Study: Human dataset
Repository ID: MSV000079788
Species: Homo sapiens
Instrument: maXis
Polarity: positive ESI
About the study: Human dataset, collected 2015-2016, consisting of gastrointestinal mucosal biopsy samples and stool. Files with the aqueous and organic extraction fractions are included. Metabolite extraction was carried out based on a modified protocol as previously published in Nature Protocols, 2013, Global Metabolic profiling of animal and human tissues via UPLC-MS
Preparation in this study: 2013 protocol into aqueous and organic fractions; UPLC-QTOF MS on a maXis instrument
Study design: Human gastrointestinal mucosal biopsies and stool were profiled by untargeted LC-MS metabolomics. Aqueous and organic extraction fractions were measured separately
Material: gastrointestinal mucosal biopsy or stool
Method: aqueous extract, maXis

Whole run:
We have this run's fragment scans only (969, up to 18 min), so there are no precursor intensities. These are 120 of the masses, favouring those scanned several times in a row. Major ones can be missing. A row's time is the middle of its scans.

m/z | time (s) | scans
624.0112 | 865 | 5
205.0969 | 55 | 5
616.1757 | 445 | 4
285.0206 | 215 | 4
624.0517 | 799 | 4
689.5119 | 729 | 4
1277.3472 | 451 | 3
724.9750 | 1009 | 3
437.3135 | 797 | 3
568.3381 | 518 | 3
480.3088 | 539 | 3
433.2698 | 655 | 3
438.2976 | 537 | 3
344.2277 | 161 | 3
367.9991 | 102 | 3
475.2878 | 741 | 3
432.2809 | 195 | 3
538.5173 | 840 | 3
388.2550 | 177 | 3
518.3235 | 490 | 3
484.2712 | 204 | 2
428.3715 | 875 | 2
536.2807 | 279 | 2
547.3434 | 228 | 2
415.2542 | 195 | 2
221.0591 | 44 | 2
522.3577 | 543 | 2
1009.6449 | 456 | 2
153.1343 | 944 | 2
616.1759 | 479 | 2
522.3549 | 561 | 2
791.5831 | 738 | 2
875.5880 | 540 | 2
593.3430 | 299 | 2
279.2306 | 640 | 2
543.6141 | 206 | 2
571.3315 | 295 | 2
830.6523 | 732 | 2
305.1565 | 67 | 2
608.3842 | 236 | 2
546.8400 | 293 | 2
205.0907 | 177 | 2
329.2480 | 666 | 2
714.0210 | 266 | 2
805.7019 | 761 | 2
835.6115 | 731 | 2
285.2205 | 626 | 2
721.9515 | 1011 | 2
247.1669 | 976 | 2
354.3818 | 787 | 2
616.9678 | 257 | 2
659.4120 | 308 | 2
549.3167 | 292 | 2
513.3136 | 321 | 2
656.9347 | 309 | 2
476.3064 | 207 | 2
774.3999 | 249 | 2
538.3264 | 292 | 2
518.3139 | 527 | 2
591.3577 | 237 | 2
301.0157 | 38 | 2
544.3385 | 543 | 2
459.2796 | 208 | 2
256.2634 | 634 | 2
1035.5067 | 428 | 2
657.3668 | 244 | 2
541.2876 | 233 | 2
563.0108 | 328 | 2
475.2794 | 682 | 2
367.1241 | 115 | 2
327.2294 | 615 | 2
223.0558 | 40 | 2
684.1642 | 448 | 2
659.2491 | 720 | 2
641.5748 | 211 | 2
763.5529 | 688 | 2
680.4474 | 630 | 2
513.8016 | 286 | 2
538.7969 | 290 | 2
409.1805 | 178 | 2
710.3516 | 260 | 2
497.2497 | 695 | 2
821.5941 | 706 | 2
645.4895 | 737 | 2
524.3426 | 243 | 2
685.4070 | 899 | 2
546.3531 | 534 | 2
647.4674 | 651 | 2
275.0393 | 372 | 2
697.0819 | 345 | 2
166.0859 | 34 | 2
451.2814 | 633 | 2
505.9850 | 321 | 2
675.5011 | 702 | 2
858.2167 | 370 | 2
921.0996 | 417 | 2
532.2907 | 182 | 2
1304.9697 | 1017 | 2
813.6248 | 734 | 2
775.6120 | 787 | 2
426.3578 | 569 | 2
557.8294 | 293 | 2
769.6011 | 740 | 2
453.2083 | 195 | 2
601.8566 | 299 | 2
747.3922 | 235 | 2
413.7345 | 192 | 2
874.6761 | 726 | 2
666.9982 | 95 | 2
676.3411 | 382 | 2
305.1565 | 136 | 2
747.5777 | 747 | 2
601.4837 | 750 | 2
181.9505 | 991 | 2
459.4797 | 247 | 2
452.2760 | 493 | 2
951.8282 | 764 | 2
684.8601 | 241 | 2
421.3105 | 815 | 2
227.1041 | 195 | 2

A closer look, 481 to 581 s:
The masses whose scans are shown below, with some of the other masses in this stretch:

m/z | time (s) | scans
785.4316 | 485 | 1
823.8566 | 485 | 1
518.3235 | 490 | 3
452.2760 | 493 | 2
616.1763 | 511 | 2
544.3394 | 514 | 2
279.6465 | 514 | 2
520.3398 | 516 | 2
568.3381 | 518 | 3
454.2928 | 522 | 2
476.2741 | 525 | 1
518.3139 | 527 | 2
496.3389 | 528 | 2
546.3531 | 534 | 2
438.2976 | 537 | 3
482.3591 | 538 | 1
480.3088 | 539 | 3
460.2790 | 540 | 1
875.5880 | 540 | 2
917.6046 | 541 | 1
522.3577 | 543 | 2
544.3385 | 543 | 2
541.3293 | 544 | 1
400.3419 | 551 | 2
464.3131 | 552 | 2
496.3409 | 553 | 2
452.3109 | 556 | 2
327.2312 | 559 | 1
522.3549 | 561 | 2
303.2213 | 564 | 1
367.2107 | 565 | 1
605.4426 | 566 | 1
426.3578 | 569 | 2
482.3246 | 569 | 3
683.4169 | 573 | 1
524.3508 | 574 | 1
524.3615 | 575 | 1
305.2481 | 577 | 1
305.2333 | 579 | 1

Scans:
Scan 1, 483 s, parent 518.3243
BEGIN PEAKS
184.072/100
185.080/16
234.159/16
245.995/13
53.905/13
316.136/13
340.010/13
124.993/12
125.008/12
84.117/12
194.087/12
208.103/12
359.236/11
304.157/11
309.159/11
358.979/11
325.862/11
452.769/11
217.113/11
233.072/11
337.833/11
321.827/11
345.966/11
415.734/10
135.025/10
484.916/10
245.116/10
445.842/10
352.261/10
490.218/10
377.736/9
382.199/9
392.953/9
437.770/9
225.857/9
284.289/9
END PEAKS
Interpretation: Ion formula C26H49NO7P+; adduct and structure open. This scan alone may not settle the call.

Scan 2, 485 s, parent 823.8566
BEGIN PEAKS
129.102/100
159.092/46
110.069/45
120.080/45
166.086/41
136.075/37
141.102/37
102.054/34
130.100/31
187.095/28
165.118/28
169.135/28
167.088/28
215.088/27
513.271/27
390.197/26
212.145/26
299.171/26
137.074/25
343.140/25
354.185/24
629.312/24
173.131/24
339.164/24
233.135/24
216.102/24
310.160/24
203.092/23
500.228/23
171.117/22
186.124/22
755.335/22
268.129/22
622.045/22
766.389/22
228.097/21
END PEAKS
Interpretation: Small ions: 171.117 C13H15+, 120.080 C8H10N+, 102.054 C4H8NO2+. Often a marker: 120.080 (phenylalanine immonium); isomers are possible.

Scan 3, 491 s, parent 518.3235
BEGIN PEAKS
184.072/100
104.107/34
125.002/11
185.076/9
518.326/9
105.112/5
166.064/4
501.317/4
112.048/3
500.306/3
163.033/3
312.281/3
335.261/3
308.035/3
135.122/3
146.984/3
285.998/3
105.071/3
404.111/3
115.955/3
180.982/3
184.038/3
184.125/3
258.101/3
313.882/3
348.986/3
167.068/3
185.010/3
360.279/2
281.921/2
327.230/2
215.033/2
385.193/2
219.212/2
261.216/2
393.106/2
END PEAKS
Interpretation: A weak lead: LPC 18:3, C26H48NO7P, [M+H]+. Confidence 0.59.
Peaks: m/z 104.107 C5H14NO+ | m/z 184.072 C5H15NO4P+ | m/z 518.326 C26H49NO7P+ precursor

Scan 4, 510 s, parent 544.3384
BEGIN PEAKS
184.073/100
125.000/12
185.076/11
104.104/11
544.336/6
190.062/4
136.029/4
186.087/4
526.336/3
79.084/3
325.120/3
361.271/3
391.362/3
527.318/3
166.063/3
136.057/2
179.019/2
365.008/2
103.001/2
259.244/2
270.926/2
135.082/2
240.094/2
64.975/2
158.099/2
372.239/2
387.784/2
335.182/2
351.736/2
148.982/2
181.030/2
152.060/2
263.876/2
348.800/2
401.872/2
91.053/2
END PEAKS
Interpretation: C28H51NO7P+; most likely C28H50NO7P as [M+H]+. No structure assigned. Confidence 0.93. Likely class: Glycerophospholipids.
Peaks: m/z 125.000 C2H6O4P+ | m/z 184.073 C5H15NO4P+ | m/z 190.062 C7H13NO3P+ | m/z 544.336 C28H51NO7P+ precursor

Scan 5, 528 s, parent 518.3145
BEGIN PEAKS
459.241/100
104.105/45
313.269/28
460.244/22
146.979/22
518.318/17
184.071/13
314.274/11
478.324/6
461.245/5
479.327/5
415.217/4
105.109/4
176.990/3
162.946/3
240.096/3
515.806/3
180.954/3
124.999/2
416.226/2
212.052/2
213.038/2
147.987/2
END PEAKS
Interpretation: Tentative composition C22H48NO12+. This spectrum alone may not be enough to confirm it. Confidence 0.60.
Peaks: m/z 459.241 C19H39O12+ (C3H9N lost) | m/z 518.318 C22H48NO12+ precursor

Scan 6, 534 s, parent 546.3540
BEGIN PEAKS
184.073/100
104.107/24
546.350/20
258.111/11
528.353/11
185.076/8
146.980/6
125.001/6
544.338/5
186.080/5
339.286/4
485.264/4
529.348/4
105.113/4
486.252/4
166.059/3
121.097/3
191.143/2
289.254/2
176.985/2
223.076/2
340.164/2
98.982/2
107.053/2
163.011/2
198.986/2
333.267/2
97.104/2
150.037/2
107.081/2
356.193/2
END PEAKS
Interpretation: C28H53NO7P+; most likely C28H52NO7P as [M+H]+. No structure assigned. Confidence 0.95. Likely class: Glycerophospholipids.
Peaks: m/z 104.107 C5H14NO+ | m/z 125.001 C2H6O4P+ | m/z 184.073 C5H15NO4P+ | m/z 339.286 C21H39O3+ | m/z 546.350 C28H53NO7P+ precursor

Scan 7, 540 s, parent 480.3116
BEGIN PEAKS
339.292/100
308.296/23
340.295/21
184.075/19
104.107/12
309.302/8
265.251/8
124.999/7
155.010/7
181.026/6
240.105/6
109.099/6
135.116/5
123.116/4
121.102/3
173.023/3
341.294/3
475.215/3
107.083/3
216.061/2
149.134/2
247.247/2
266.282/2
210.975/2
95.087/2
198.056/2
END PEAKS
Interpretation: Ion formula C23H47NO7P+; adduct and structure open.

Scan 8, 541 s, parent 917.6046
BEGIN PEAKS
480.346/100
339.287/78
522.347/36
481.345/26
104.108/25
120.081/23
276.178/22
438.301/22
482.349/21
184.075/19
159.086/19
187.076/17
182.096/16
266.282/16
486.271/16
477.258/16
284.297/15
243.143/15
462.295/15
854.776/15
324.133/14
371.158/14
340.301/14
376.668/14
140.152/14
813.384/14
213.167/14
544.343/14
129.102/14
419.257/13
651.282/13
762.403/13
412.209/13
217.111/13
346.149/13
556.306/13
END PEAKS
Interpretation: Small ions: 120.081 C8H10N+, 104.108 C5H14NO+. Often a marker: 120.081 (phenylalanine immonium), 104.108 (choline); isomers are possible.

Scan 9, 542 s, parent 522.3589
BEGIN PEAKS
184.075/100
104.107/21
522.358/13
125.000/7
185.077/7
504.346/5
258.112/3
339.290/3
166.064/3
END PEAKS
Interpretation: C26H52NO7P, seen as [M+H]+: LPC 18:1. The chain is known only by its carbons and double bonds.
Peaks: m/z 104.107 C5H14NO+ | m/z 125.000 C2H6O4P+ | m/z 184.075 C12H10NO+ | m/z 339.290 C21H39O3+ | m/z 504.346 C26H51NO6P+ (H2O lost) | m/z 522.358 C26H53NO7P+ precursor

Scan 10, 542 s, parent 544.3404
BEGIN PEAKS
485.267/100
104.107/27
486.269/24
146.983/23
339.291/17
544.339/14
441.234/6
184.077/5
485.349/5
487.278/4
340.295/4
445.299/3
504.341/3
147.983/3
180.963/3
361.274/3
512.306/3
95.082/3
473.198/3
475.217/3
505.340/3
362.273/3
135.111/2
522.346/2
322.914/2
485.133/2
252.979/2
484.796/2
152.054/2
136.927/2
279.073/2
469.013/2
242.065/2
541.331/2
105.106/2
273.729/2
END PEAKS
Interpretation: Comes out with scan 9, and together they fit one molecule, C26H52NO7P, as [M+H]+ there and [M+Na]+ here. So this ion is probably C26H52NNaO7P+.

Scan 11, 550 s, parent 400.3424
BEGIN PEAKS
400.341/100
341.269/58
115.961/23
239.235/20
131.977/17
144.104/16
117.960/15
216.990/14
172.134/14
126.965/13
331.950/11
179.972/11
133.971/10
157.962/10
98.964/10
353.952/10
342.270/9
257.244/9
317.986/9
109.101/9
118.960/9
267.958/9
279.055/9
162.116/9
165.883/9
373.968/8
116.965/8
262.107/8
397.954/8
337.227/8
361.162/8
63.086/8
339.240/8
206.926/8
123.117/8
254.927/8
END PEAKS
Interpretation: Tentative composition C23H46NO4+.

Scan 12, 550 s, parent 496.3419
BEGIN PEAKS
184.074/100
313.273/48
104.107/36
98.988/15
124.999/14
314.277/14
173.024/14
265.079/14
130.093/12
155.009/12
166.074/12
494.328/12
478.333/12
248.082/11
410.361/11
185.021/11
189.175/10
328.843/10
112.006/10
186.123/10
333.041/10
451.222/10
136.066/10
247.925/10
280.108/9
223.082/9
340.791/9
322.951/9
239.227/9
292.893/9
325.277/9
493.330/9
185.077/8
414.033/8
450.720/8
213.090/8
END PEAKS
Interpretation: Tentative composition C24H51NO7P+. Confidence 0.66. Likely class: Glycerophospholipids.
Peaks: m/z 104.107 C5H14NO+ | m/z 124.999 C2H6O4P+ | m/z 155.009 C3H8O5P+ | m/z 185.021 C4H10O6P+ | m/z 213.090 C14H13O2+ | m/z 313.273 C19H37O3+

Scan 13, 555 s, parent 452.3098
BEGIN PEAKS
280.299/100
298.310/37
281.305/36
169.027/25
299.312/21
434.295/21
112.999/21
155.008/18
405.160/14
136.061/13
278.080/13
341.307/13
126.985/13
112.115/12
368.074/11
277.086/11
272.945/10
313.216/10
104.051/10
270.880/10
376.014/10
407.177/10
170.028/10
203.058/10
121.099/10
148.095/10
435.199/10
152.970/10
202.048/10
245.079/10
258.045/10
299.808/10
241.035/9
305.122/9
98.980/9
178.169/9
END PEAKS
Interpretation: Ion formula C22H47NO6P+; adduct and structure open. This scan alone may not settle the call.

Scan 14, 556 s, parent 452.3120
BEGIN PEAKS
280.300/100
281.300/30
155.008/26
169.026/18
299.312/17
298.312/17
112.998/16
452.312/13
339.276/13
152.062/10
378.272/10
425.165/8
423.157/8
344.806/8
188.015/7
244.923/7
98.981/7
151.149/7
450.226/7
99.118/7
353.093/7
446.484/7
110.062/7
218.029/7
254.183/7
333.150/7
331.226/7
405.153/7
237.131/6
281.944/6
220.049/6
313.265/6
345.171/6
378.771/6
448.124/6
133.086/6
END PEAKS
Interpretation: C22H47NO6P+; most likely C22H46NO6P as [M+H]+. No structure assigned. This scan alone may not settle the call. Confidence 0.91.
Peaks: m/z 112.998 CH6O4P+ | m/z 151.149 C11H19+ | m/z 169.026 C4H10O5P+ | m/z 280.300 C19H38N+ | m/z 452.312 C22H47NO6P+ precursor

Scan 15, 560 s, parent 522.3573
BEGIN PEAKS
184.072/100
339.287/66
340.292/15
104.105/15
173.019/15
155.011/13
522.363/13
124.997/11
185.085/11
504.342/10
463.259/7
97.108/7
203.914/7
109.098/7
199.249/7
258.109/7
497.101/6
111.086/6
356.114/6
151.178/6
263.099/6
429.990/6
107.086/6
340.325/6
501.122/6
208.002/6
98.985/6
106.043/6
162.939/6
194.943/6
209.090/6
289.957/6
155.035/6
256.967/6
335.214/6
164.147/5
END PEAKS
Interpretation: Tentative composition C26H53NO7P+. Confidence 0.88. Likely class: Glycerophospholipids.
Peaks: m/z 107.086 C8H11+ | m/z 155.011 C3H8O5P+ | m/z 184.072 C5H15NO4P+ | m/z 258.109 C8H21NO6P+ | m/z 339.287 C21H39O3+ | m/z 504.342 C26H51NO6P+ (H2O lost)

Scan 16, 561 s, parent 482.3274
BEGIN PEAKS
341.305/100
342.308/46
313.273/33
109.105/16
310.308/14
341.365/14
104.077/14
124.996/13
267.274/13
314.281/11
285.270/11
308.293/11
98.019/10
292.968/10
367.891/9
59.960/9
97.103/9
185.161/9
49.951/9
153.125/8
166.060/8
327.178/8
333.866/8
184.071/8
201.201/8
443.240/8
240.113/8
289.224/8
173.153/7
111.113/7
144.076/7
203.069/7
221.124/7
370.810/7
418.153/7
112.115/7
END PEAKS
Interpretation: Tentative composition C23H49NO7P+. Another ion of the same compound would help confirm this. Confidence 0.70.
Peaks: m/z 173.153 C10H21O2+ | m/z 203.069 C12H11O3+ | m/z 308.293 C20H38NO+ | m/z 310.308 C20H40NO+ | m/z 313.273 C19H37O3+ | m/z 341.305 C21H41O3+

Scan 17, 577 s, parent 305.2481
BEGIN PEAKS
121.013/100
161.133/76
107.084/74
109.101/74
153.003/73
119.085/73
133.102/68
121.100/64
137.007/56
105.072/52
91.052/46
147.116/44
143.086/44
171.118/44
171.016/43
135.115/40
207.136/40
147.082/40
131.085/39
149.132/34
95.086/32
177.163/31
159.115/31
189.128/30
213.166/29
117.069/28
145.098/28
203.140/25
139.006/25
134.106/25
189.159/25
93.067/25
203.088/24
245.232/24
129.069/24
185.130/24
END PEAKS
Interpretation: Ion formula C20H33O2+; adduct and structure open. Confidence 0.99.
Peaks: m/z 95.086 C7H11+ | m/z 107.084 C8H11+ | m/z 109.101 C8H13+ | m/z 117.069 C9H9+ | m/z 119.085 C9H11+ | m/z 121.100 C9H13+ | m/z 129.069 C10H9+ | m/z 131.085 C10H11+ | m/z 133.102 C10H13+ | m/z 135.115 C10H15+ | m/z 143.086 C11H11+ | m/z 147.116 C11H15+ | m/z 149.132 C11H17+ | m/z 161.133 C12H17+ | m/z 177.163 C13H21+ | m/z 189.128 C13H17O+ | m/z 207.136 C13H19O2+ (C7H14 lost)

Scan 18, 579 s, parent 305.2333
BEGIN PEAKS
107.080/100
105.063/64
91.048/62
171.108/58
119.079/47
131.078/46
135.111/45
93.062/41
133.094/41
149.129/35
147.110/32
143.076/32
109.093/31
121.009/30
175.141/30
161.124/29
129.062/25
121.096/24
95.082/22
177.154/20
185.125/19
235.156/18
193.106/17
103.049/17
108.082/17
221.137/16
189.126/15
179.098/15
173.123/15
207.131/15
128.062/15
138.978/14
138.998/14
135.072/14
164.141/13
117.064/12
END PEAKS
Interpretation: Small ions: 103.049 C3H7N2O2+.

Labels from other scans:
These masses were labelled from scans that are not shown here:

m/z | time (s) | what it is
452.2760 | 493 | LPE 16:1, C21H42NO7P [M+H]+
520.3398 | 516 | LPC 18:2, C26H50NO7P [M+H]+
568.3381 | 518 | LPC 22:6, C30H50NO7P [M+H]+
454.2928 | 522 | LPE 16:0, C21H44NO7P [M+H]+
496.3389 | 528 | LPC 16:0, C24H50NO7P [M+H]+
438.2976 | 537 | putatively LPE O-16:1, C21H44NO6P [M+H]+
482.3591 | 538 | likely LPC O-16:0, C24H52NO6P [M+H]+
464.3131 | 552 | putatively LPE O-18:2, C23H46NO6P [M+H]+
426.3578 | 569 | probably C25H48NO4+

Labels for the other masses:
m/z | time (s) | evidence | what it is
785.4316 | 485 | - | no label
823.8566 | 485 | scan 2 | no label
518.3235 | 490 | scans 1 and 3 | tentatively LPC 18:3, C26H48NO7P [M+H]+
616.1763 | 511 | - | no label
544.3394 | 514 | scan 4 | probably C28H50NO7P [M+H]+
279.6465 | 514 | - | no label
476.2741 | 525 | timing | probably [M+Na]+ of the molecule that gives 454.2928 (LPE 16:0)
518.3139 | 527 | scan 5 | tentatively C22H48NO12+
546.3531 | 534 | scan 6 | probably C28H52NO7P [M+H]+
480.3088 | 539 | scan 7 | probably C23H47NO7P+
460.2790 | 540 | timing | probably [M+Na]+ of the molecule that gives 438.2976 (putatively LPE O-16:1)
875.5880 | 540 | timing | probably [2M+H]+ of the molecule that gives 438.2976 (putatively LPE O-16:1)
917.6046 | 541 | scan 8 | no label
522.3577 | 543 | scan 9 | putatively LPC 18:1, C26H52NO7P [M+H]+
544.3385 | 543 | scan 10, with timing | probably [M+Na]+ of the molecule that gives 522.3577 (putatively LPC 18:1)
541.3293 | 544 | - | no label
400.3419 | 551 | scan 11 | tentatively C23H46NO4+
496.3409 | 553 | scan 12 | tentatively C24H51NO7P+
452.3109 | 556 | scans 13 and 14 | probably C22H46NO6P [M+H]+
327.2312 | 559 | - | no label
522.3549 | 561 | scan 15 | tentatively C26H53NO7P+
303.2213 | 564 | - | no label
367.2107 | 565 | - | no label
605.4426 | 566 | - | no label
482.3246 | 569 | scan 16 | tentatively C23H49NO7P+
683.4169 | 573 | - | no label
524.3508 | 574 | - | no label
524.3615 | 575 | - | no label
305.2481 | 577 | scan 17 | C20H33O2+
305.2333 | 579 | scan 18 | no label

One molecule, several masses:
- At 522 s, 2 masses probably come from one molecule, LPE 16:0 (C21H44NO7P): 454.2928 [M+H]+ and 476.2741 [M+Na]+.
- At 537 s, 3 masses probably come from one molecule, putatively LPE O-16:1 (C21H44NO6P): 438.2976 [M+H]+, 460.2790 [M+Na]+ and 875.5880 [2M+H]+.
- At 543 s, 2 masses probably come from one molecule, putatively LPC 18:1 (C26H52NO7P): 522.3577 [M+H]+ and 544.3385 [M+Na]+.